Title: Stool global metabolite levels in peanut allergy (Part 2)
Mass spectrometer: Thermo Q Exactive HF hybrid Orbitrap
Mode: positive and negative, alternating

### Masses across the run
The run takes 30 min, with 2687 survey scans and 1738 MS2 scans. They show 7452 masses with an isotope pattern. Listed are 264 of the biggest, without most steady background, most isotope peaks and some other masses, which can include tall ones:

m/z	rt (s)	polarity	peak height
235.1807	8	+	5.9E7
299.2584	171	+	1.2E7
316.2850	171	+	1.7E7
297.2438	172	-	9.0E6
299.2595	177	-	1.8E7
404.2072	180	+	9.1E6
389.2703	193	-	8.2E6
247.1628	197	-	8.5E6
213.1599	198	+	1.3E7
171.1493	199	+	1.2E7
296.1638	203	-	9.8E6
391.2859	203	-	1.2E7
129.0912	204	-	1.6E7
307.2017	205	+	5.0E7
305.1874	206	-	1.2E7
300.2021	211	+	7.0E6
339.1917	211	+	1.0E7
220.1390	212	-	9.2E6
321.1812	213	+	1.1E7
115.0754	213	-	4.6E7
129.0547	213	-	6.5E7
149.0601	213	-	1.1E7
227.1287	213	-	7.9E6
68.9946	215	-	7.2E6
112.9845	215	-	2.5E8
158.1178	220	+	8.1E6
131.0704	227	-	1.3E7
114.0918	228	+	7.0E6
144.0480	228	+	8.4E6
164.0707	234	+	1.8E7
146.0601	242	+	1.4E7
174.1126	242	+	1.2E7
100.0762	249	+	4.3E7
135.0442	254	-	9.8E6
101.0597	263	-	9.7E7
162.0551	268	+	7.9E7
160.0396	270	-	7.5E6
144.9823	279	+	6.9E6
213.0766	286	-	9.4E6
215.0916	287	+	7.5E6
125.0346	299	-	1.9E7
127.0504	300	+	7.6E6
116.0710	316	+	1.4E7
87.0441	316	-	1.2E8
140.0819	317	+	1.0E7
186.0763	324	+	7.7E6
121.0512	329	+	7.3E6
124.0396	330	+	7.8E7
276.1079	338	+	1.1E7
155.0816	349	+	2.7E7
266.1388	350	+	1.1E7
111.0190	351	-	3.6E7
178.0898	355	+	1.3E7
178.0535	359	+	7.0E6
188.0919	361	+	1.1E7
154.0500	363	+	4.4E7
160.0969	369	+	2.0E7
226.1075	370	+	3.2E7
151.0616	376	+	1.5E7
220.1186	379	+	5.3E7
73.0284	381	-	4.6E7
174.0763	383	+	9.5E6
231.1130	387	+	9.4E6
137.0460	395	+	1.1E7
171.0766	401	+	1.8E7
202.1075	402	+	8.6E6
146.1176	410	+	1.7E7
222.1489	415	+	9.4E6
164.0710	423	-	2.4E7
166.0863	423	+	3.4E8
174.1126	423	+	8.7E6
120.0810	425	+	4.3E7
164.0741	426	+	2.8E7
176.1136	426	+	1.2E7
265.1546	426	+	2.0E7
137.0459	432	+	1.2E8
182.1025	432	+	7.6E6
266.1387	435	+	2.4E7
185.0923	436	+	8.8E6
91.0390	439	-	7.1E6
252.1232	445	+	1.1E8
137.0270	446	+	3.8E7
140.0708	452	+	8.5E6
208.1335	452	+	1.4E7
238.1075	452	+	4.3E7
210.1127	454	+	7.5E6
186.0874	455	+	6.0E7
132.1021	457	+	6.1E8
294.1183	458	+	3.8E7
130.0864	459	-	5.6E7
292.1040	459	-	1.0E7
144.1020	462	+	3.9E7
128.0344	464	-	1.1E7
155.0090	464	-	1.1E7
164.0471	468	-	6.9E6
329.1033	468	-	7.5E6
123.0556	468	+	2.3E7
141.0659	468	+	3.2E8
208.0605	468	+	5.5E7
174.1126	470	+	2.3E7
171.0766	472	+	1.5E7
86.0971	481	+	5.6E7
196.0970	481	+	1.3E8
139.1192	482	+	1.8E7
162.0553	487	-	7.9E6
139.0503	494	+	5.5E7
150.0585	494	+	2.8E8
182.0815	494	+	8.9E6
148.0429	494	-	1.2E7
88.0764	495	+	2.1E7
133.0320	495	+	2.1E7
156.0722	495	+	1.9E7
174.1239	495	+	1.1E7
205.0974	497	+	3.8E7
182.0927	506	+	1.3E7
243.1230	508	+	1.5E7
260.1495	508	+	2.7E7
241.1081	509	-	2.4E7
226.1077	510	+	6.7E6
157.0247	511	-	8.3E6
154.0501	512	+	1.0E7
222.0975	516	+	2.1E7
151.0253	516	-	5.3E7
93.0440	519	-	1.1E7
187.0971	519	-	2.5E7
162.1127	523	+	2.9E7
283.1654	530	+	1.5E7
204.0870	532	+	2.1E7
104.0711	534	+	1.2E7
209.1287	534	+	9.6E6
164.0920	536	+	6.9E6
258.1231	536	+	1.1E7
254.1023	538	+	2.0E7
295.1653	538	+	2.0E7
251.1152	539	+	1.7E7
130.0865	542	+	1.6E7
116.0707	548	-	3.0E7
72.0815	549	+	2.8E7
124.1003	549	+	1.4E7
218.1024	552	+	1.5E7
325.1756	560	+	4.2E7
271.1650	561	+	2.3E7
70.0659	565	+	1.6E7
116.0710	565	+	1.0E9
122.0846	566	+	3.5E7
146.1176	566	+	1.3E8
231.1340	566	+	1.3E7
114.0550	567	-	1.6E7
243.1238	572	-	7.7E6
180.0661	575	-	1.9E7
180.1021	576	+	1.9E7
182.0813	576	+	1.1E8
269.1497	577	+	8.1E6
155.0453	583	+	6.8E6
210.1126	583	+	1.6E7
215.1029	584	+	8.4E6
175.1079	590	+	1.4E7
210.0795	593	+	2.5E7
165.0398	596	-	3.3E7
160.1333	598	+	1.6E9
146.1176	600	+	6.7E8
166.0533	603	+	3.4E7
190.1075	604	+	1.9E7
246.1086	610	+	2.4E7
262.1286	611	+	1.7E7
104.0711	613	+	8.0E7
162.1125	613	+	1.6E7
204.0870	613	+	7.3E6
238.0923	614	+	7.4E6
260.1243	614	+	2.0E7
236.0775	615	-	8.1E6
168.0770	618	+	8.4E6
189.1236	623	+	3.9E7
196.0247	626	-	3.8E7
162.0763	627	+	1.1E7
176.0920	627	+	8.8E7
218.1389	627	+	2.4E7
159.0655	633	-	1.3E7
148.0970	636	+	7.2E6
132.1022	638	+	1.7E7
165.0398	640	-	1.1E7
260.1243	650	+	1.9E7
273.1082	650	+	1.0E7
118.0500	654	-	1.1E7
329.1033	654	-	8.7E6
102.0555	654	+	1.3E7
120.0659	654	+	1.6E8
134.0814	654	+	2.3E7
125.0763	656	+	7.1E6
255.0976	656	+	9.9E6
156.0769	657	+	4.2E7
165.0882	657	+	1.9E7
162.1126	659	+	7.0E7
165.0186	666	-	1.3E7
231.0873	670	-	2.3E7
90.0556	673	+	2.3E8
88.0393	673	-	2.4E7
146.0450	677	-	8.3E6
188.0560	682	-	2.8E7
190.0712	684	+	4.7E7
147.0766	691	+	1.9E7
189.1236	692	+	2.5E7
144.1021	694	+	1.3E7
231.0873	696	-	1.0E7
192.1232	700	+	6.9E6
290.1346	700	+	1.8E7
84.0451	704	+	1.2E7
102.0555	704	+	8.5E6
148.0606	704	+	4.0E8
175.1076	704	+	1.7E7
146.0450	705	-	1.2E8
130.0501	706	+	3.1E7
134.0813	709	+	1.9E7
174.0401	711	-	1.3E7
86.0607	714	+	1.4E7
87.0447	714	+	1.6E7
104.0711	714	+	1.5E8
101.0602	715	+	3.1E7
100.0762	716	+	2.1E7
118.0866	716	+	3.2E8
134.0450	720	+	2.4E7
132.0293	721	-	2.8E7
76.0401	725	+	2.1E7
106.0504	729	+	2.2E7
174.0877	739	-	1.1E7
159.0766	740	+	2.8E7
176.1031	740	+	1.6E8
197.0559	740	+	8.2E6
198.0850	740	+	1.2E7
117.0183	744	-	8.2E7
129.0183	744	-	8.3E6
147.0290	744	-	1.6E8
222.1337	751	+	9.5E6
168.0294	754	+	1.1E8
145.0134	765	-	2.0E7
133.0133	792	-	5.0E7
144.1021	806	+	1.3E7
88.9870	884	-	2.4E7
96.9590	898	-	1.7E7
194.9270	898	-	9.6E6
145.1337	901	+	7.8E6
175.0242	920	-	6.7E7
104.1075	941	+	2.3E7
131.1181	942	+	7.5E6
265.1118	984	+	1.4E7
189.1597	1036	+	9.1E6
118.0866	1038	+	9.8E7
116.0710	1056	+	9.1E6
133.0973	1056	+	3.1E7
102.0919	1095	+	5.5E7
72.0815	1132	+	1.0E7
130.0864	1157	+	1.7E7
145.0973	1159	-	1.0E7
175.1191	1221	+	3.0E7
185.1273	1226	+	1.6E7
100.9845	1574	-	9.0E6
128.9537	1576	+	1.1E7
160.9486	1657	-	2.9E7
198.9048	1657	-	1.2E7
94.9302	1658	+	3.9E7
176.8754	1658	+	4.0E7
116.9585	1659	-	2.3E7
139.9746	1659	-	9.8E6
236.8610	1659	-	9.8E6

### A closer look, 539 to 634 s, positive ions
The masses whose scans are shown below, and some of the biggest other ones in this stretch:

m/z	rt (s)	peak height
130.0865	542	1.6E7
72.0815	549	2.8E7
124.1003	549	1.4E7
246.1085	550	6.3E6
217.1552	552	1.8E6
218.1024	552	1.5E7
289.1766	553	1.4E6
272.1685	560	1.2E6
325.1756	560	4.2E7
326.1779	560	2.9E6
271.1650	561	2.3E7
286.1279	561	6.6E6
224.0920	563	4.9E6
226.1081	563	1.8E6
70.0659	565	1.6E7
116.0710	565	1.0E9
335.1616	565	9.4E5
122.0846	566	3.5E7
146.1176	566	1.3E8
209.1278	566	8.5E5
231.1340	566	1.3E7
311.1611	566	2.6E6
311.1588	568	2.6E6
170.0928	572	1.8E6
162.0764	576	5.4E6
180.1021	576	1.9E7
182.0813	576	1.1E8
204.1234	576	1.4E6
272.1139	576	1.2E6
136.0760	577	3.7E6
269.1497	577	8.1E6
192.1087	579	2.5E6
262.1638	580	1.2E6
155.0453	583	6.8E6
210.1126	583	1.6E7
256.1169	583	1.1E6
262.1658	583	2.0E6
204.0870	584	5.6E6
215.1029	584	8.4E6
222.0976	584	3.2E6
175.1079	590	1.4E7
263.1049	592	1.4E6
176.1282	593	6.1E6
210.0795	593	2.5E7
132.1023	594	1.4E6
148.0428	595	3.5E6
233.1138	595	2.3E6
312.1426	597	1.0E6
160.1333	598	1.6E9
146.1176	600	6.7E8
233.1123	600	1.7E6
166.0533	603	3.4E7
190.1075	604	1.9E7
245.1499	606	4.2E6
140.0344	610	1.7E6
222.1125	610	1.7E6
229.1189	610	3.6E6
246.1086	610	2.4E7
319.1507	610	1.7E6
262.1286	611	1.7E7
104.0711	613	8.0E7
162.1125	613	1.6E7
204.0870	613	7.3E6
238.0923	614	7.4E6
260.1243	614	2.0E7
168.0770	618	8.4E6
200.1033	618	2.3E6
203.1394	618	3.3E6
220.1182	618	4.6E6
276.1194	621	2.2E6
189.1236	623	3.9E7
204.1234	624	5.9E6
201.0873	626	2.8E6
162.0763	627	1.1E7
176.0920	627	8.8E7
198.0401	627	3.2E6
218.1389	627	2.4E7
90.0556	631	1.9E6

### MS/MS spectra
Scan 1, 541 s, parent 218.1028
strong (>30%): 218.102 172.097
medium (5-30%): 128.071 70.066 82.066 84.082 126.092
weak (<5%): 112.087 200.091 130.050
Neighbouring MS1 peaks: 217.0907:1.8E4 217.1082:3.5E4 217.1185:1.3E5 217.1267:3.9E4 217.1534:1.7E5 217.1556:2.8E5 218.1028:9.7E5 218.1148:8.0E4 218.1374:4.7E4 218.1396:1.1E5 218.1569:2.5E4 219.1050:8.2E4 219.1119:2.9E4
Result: Assigned product ions: 172.097 C8H14NO3+, 128.071 C6H10NO2+, 82.066 C5H8N+, 70.066 C4H8N+. Likely formula C9H15NO5 ([M+H]+, ion C9H16NO5+).
Candidates for C9H15NO5 [M+H]+, with the chance of each:
- O=C(O)C(O)CCN1CCCC1C(=O)O (in silico) (9%)
- CC(O)(CN1CCCC1C(=O)O)C(=O)O (in silico) (8%)
- not listed (83%)

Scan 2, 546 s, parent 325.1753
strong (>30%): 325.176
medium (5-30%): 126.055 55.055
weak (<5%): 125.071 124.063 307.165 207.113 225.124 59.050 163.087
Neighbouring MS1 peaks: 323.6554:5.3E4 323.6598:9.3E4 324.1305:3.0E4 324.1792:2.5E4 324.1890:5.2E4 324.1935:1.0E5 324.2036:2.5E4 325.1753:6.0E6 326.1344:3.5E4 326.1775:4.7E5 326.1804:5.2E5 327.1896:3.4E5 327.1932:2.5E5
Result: Best ion formula, uncertain: C16H25N2O5+. The call may need more than this one scan.

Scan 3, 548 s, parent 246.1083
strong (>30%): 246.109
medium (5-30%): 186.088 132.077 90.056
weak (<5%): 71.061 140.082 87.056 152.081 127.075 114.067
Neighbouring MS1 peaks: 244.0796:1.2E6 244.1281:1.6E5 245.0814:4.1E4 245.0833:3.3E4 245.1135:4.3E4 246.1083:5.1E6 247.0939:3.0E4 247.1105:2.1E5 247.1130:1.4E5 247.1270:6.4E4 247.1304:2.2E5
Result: Assigned ions: 186.088 C7H12N3O3+, 132.077 C4H10N3O2+. Best ion formula, uncertain: C9H16N3O5+.
Candidates for C9H15N3O5 [M+H]+, with the chance of each:
- CN(CC(=O)O)C(=N)NCCCC(=O)C(=O)O (in silico) (18%)
- not listed (82%)

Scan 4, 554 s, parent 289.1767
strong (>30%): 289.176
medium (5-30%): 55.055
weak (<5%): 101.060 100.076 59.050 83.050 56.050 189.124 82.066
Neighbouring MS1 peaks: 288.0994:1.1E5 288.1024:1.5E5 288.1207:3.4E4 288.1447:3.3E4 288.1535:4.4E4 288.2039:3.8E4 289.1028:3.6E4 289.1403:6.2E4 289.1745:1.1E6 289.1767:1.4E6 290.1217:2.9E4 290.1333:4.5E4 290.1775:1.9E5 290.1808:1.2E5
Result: Candidate ion formulas, none certain: C13H25N2O5+ 0.75. Top candidate: [M+H]+ of C13H24N2O5. Under C13H25N2O5+: fragment formulas: 101.060 C5H9O2+, 55.055 C4H7+.

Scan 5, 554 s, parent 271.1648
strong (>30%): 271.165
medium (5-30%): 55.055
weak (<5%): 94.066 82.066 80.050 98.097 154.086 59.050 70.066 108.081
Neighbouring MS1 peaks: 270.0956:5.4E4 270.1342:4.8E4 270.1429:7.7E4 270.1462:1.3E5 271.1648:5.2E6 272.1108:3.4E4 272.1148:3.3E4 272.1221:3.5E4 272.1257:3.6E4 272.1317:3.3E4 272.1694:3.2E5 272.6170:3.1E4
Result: Assigned ions: 94.066 C6H8N+, 82.066 C5H8N+, 55.055 C4H7+. Best ion formula, uncertain: C13H23N2O4+.
Candidates for C13H22N2O4 [M+H]+, with the chance of each:
- O=C(O)CCCCN=CCC=NCCCCC(=O)O (in silico) (20%)
- not listed (80%)

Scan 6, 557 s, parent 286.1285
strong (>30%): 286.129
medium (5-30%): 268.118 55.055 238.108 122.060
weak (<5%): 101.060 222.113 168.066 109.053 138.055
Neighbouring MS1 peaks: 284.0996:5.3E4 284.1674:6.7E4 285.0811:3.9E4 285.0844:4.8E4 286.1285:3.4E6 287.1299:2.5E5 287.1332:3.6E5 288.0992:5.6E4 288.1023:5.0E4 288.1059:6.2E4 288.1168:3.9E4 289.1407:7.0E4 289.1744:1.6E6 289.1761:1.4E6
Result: Peaks explained: 268.118 C13H18NO5+, 238.108 C12H16NO4+, 222.113 C12H16NO3+, 122.060 C7H8NO+, 101.060 C5H9O2+, 55.055 C4H7+. Formula C13H19NO6 ([M+H]+), rings plus double bonds: 5. No structure assigned.

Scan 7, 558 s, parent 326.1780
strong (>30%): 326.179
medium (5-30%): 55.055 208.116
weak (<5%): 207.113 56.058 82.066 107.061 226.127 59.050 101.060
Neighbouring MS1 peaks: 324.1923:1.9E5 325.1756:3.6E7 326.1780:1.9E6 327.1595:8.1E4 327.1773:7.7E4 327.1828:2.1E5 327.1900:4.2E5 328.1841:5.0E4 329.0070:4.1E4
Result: Low-mass fragments fit 107.061 C6H7N2+, 101.060 C5H9O2+, 82.066 C5H8N+, 59.050 C3H7O+, 55.055 C4H7+.

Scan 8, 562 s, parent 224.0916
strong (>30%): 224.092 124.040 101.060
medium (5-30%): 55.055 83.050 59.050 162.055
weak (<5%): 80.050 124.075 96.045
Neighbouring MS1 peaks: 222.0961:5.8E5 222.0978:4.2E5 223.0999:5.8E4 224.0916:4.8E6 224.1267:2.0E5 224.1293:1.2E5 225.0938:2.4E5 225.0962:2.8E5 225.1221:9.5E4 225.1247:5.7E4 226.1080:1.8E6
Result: Assigned product ions: 162.055 C9H8NO2+, 124.040 C6H6NO2+, 101.060 C5H9O2+, 83.050 C5H7O+, 59.050 C3H7O+, 55.055 C4H7+. The ion is C11H14NO4+.

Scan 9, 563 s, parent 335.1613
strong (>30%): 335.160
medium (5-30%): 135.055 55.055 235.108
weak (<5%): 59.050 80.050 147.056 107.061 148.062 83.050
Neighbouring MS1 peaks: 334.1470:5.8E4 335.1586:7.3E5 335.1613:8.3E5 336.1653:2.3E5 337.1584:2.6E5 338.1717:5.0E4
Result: Low-mass fragments fit 80.050 C5H6N+, 55.055 C4H7+.

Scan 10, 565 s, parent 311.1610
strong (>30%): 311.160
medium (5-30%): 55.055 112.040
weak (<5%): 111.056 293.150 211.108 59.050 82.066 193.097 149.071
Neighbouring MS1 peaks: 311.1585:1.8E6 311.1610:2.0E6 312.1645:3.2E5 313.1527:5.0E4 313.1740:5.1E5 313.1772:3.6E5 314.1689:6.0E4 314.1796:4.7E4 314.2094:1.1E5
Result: Fragments: 112.040 C5H6NO2+, 55.055 C4H7+. Likely formula C15H22N2O5 ([M+H]+, ion C15H23N2O5+).
Candidates for C15H22N2O5 [M+H]+, with the chance of each:
- 5-[[3-(4-carboxybutoxy)-2-pyridinyl]amino]pentanoic acid, O=C(O)CCCCNc1ncccc1OCCCCC(=O)O (33%)
- O=C(O)CCCCN(CCCCC(=O)O)c1ncccc1O (in silico) (4%)
- not listed (63%)

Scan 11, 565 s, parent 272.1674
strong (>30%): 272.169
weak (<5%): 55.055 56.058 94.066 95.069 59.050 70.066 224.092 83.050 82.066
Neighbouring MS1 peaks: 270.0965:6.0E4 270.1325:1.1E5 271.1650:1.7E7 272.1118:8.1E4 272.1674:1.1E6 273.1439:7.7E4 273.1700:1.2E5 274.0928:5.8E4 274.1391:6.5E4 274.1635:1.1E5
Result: Low-mass fragments fit 94.066 C6H8N+, 83.050 C5H7O+, 82.066 C5H8N+, 70.066 C4H8N+, 55.055 C4H7+. Commonly read as 70.066 (proline immonium), though other structures fit.

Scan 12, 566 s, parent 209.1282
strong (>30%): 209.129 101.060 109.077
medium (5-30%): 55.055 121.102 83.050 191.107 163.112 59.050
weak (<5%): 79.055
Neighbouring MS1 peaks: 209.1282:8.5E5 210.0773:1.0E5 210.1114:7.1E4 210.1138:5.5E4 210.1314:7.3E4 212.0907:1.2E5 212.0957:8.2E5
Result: Peaks explained: 121.102 C9H13+, 109.077 C6H9N2+, 101.060 C5H9O2+, 55.055 C4H7+. Best ion formula, uncertain: C11H17N2O2+.

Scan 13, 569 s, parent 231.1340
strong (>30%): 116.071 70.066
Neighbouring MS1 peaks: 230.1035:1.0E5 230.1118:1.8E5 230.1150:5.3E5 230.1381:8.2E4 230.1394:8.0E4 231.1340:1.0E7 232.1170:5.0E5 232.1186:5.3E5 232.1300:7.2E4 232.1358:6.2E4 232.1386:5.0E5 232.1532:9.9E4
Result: Peaks explained: 116.071 C5H10NO2+, 70.066 C4H8N+. The ion is C10H19N2O4+. Likely class: Carboxylic acids and derivatives.

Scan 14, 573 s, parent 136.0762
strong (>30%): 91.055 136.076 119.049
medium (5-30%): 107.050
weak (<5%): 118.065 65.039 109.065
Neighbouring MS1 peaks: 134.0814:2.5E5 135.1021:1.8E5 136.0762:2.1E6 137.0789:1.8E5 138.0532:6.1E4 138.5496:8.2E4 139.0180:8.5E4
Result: Peaks explained: 119.049 C8H7O+, 91.055 C7H7+. The ion is C8H10NO+.

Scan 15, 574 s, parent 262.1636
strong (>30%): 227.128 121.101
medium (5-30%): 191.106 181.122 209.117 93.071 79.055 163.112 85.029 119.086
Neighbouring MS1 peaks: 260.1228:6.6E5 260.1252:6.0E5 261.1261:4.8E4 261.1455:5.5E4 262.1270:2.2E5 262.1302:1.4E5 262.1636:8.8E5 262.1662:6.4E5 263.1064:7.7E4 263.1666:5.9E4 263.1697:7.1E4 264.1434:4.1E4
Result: Fragment formulas: 227.128 C12H19O4+, 191.106 C12H15O2+, 121.101 C9H13+. Likely formula C12H20O5 ([M+NH4]+, ion C12H24NO5+).

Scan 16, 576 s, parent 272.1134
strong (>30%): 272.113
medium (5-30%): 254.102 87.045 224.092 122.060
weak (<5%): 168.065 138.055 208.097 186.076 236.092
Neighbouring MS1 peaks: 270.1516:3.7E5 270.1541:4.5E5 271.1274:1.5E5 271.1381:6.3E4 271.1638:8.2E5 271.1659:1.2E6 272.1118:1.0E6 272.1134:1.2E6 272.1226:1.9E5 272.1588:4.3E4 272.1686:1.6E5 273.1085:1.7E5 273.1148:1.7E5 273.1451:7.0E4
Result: Assigned product ions: 254.102 C12H16NO5+, 224.092 C11H14NO4+, 87.045 C4H7O2+. Best ion formula, uncertain: C12H18NO6+. The spectrum may be mixed.

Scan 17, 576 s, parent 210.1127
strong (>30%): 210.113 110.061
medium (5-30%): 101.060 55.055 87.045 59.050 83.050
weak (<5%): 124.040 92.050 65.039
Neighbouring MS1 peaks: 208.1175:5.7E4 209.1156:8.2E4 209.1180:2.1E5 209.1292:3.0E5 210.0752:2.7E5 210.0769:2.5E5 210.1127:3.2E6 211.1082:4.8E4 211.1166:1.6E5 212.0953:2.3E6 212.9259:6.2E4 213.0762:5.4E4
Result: Peaks explained: 110.061 C6H8NO+, 101.060 C5H9O2+, 87.045 C4H7O2+, 83.050 C5H7O+, 59.050 C3H7O+, 55.055 C4H7+. The ion is C11H16NO3+.

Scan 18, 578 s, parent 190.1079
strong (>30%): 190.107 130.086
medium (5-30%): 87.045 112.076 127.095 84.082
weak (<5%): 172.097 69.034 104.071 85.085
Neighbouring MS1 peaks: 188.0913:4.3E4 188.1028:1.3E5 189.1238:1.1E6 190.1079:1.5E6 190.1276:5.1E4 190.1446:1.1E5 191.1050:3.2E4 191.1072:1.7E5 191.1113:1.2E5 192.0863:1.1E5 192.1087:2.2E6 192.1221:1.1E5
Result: Fragment formulas: 172.097 C8H14NO3+, 130.086 C6H12NO2+, 112.076 C6H10NO+, 87.045 C4H7O2+, 84.082 C5H10N+, 69.034 C4H5O+. The ion is C8H16NO4+.

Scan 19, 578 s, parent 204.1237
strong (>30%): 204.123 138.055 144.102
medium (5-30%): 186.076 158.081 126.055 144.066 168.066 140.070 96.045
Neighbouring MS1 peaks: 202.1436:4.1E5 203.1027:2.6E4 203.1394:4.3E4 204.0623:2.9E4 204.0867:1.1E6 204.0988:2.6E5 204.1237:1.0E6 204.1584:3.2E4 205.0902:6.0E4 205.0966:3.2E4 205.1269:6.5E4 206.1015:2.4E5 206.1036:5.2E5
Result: Fragments: 158.081 C7H12NO3+, 144.102 C7H14NO2+, 138.055 C7H8NO2+. The ion is C9H18NO4+. Likely class: Carboxylic acids and derivatives.

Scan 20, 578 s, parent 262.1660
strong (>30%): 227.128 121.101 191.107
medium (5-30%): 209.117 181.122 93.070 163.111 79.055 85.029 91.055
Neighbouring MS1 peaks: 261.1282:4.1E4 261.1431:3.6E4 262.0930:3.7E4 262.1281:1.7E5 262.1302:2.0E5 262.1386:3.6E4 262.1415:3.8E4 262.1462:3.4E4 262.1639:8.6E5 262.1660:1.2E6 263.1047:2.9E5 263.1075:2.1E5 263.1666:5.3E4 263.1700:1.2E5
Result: Fragment formulas: 227.128 C12H19O4+, 191.107 C12H15O2+, 121.101 C9H13+. Likely formula C12H20O5 ([M+NH4]+, ion C12H24NO5+).

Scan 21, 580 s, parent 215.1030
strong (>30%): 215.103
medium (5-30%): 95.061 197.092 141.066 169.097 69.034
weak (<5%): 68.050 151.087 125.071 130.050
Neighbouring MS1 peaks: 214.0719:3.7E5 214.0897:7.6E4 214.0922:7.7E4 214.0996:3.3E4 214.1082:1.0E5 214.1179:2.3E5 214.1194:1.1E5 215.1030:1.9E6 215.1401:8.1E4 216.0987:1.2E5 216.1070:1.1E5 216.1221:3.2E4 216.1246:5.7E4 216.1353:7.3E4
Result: Fragment formulas: 197.092 C9H13N2O3+, 141.066 C6H9N2O2+, 95.061 C5H7N2+. Likely formula C9H14N2O4 ([M+H]+, ion C9H15N2O4+).

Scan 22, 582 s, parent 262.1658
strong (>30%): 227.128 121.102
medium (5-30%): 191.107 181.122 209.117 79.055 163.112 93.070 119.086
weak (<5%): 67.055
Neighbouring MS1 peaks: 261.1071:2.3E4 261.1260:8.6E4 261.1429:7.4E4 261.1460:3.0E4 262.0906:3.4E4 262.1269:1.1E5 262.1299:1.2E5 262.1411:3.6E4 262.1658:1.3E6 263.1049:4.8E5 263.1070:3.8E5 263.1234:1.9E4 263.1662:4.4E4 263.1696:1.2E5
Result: Likely formula C12H20O5 ([M+NH4]+, ion C12H24NO5+).

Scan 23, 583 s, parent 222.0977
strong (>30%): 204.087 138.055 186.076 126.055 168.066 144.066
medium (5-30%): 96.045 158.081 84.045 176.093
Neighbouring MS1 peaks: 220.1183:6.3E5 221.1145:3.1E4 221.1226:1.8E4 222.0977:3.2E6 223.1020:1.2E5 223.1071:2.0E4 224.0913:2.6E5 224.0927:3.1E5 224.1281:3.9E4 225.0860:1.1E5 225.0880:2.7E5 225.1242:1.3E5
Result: Fragment formulas: 204.087 C8H14NO5+, 138.055 C7H8NO2+. Likely N-acetylglucosamine, CC(=O)NC1C(O)OC(CO)C(O)C1O or a close isomer (C8H15NO6, [M+H]+).

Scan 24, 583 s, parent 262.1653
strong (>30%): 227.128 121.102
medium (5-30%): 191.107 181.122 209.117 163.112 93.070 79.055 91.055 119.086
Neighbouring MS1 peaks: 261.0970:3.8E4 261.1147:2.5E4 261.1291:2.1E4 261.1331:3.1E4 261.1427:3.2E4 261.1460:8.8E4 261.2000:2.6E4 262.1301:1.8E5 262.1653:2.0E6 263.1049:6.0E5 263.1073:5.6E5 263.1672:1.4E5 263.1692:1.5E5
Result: Fragments: 227.128 C12H19O4+, 121.102 C9H13+. Likely formula C12H20O5 ([M+NH4]+, ion C12H24NO5+).

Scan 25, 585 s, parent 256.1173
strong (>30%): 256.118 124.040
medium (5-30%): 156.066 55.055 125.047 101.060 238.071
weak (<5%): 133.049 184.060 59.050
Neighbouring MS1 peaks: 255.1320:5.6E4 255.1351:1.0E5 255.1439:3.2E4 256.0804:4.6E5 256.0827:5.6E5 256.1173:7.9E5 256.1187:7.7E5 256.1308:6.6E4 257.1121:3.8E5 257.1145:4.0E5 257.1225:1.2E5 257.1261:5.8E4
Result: Low-mass fragments fit 124.040 C6H6NO2+, 101.060 C5H9O2+, 55.055 C4H7+. The spectrum may be mixed.

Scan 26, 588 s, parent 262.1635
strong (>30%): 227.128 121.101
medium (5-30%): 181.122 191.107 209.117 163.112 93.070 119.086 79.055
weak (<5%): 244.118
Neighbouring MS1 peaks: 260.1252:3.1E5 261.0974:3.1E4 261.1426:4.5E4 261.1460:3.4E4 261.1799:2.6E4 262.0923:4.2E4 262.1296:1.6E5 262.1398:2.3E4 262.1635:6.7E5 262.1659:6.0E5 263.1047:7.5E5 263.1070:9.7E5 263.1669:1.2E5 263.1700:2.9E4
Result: Peaks explained: 227.128 C12H19O4+, 181.122 C11H17O2+, 121.101 C9H13+. Likely formula C12H20O5 ([M+NH4]+, ion C12H24NO5+).

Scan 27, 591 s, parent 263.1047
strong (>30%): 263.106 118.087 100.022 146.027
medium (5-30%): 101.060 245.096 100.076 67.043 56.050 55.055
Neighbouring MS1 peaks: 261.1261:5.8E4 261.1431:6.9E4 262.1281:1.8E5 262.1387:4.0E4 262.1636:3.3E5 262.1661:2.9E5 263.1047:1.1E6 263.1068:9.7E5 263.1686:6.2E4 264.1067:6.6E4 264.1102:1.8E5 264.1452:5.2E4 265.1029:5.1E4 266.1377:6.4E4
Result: Mass differences fit H2O to 245.096. Low-mass fragments fit 118.087 C5H12NO2+, 101.060 C5H9O2+, 100.076 C5H10NO+, 56.050 C3H6N+, 55.055 C4H7+.

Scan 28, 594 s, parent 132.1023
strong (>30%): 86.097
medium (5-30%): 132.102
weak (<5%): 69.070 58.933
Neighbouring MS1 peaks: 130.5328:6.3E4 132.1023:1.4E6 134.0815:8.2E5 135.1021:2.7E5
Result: Likely formula C6H13NO2 ([M+H]+, ion C6H14NO2+).

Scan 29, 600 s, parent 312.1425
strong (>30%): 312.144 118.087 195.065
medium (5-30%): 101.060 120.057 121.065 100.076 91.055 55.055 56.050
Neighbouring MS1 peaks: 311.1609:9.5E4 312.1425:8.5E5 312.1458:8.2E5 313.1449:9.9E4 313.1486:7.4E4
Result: Best ion formula, uncertain: C15H22NO6+. The spectrum may be mixed.

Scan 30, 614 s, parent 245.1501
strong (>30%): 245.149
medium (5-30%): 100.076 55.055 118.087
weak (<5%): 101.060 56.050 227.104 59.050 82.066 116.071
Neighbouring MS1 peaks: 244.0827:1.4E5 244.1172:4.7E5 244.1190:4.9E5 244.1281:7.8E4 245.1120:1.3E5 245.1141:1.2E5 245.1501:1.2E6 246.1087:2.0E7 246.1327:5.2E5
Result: Fragments: 118.087 C5H12NO2+, 100.076 C5H10NO+, 55.055 C4H7+. The ion is C11H21N2O4+.

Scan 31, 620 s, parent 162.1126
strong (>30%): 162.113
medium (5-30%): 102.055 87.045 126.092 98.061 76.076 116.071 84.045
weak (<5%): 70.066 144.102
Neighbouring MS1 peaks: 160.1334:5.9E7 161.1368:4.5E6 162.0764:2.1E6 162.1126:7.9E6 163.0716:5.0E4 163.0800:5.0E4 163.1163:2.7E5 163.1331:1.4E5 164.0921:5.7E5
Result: Fragment formulas: 102.055 C4H8NO2+, 87.045 C4H7O2+. The ion is C7H16NO3+.

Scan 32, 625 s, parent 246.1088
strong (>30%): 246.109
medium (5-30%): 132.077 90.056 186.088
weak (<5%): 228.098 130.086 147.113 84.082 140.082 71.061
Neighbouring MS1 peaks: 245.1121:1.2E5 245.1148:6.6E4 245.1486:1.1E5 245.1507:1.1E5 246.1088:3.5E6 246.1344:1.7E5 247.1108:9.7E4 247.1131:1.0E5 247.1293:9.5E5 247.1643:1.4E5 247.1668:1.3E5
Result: Assigned ions: 228.098 C9H14N3O4+, 186.088 C7H12N3O3+, 132.077 C4H10N3O2+, 90.056 C3H8NO2+. Best ion formula, uncertain: C9H16N3O5+.
Candidates for C9H15N3O5 [M+H]+, with the chance of each:
- CN(CC(=O)O)C(=N)NCCCC(=O)C(=O)O (in silico) (18%)
- not listed (82%)

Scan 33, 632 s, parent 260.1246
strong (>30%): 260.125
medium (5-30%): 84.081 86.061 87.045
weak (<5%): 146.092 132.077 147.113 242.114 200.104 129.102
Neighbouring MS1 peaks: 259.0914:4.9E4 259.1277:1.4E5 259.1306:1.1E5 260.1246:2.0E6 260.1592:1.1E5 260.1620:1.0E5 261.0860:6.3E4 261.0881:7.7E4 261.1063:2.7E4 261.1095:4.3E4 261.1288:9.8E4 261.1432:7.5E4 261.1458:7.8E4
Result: Fragments: 86.061 C4H8NO+, 84.081 C5H10N+. Likely formula C10H17N3O5 ([M+H]+, ion C10H18N3O5+).

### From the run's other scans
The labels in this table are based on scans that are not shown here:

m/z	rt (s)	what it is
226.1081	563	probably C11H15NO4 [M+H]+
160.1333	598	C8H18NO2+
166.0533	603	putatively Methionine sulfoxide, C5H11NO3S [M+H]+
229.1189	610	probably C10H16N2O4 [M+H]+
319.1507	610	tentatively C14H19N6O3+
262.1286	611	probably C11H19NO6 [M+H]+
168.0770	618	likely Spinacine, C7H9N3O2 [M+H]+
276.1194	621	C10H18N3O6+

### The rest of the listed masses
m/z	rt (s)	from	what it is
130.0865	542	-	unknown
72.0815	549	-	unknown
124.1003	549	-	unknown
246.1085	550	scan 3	tentatively C9H16N3O5+
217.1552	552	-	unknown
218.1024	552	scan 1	probably C9H15NO5 [M+H]+
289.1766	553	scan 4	unknown
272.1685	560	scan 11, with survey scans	probably an isotope peak of 271.1650
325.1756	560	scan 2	tentatively C16H25N2O5+
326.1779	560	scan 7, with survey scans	probably an isotope peak of 325.1756
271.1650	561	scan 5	tentatively C13H23N2O4+
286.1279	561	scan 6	probably C13H19NO6 [M+H]+
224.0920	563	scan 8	C11H14NO4+
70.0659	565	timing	probably an in-source fragment of the molecule that gives 271.1650 (tentatively C13H23N2O4+)
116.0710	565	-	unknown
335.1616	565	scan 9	unknown
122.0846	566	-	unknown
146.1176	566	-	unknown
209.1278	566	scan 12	tentatively C11H17N2O2+
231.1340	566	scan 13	C10H19N2O4+
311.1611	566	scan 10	probably C15H22N2O5 [M+H]+
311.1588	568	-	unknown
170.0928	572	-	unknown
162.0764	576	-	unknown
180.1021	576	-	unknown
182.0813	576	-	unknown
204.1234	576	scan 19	C9H18NO4+
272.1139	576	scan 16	tentatively C12H18NO6+ (the spectrum may be mixed)
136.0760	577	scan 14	C8H10NO+
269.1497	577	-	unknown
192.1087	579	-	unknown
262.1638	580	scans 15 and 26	probably C12H20O5 [M+NH4]+
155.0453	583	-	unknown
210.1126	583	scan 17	C11H16NO3+
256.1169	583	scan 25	unknown
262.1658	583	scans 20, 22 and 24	probably C12H20O5 [M+NH4]+
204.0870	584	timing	probably [M+H-H2O]+ of the molecule that gives 222.0976 (likely N-acetylglucosamine or an isomer)
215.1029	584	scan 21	probably C9H14N2O4 [M+H]+
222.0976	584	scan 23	likely N-acetylglucosamine or an isomer, C8H15NO6 [M+H]+
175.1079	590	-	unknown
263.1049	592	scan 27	unknown
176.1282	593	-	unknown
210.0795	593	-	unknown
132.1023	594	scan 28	probably C6H13NO2 [M+H]+
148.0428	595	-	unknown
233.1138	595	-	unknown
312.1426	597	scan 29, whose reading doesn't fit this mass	unknown
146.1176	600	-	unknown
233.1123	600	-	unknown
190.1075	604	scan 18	C8H16NO4+
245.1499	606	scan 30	C11H21N2O4+
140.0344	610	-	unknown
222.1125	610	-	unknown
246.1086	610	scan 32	tentatively C9H16N3O5+
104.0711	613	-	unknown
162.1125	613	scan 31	C7H16NO3+
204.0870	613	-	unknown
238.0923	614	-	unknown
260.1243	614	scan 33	probably C10H17N3O5 [M+H]+
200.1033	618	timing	probably an in-source fragment of the molecule that gives 260.1243 (C10H17N3O5)
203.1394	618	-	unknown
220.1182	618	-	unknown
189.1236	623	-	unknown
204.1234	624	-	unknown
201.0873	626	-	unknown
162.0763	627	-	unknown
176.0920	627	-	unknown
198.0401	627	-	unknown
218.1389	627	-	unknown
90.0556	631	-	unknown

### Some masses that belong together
- At 584 s, 2 masses probably come from one molecule, likely N-acetylglucosamine or an isomer (C8H15NO6): 222.0976 [M+H]+ and 204.0870 [M+H-H2O]+.
- At 614 s, 2 masses probably come from one molecule, C10H17N3O5: 260.1243 [M+H]+ and 200.1033 fragment.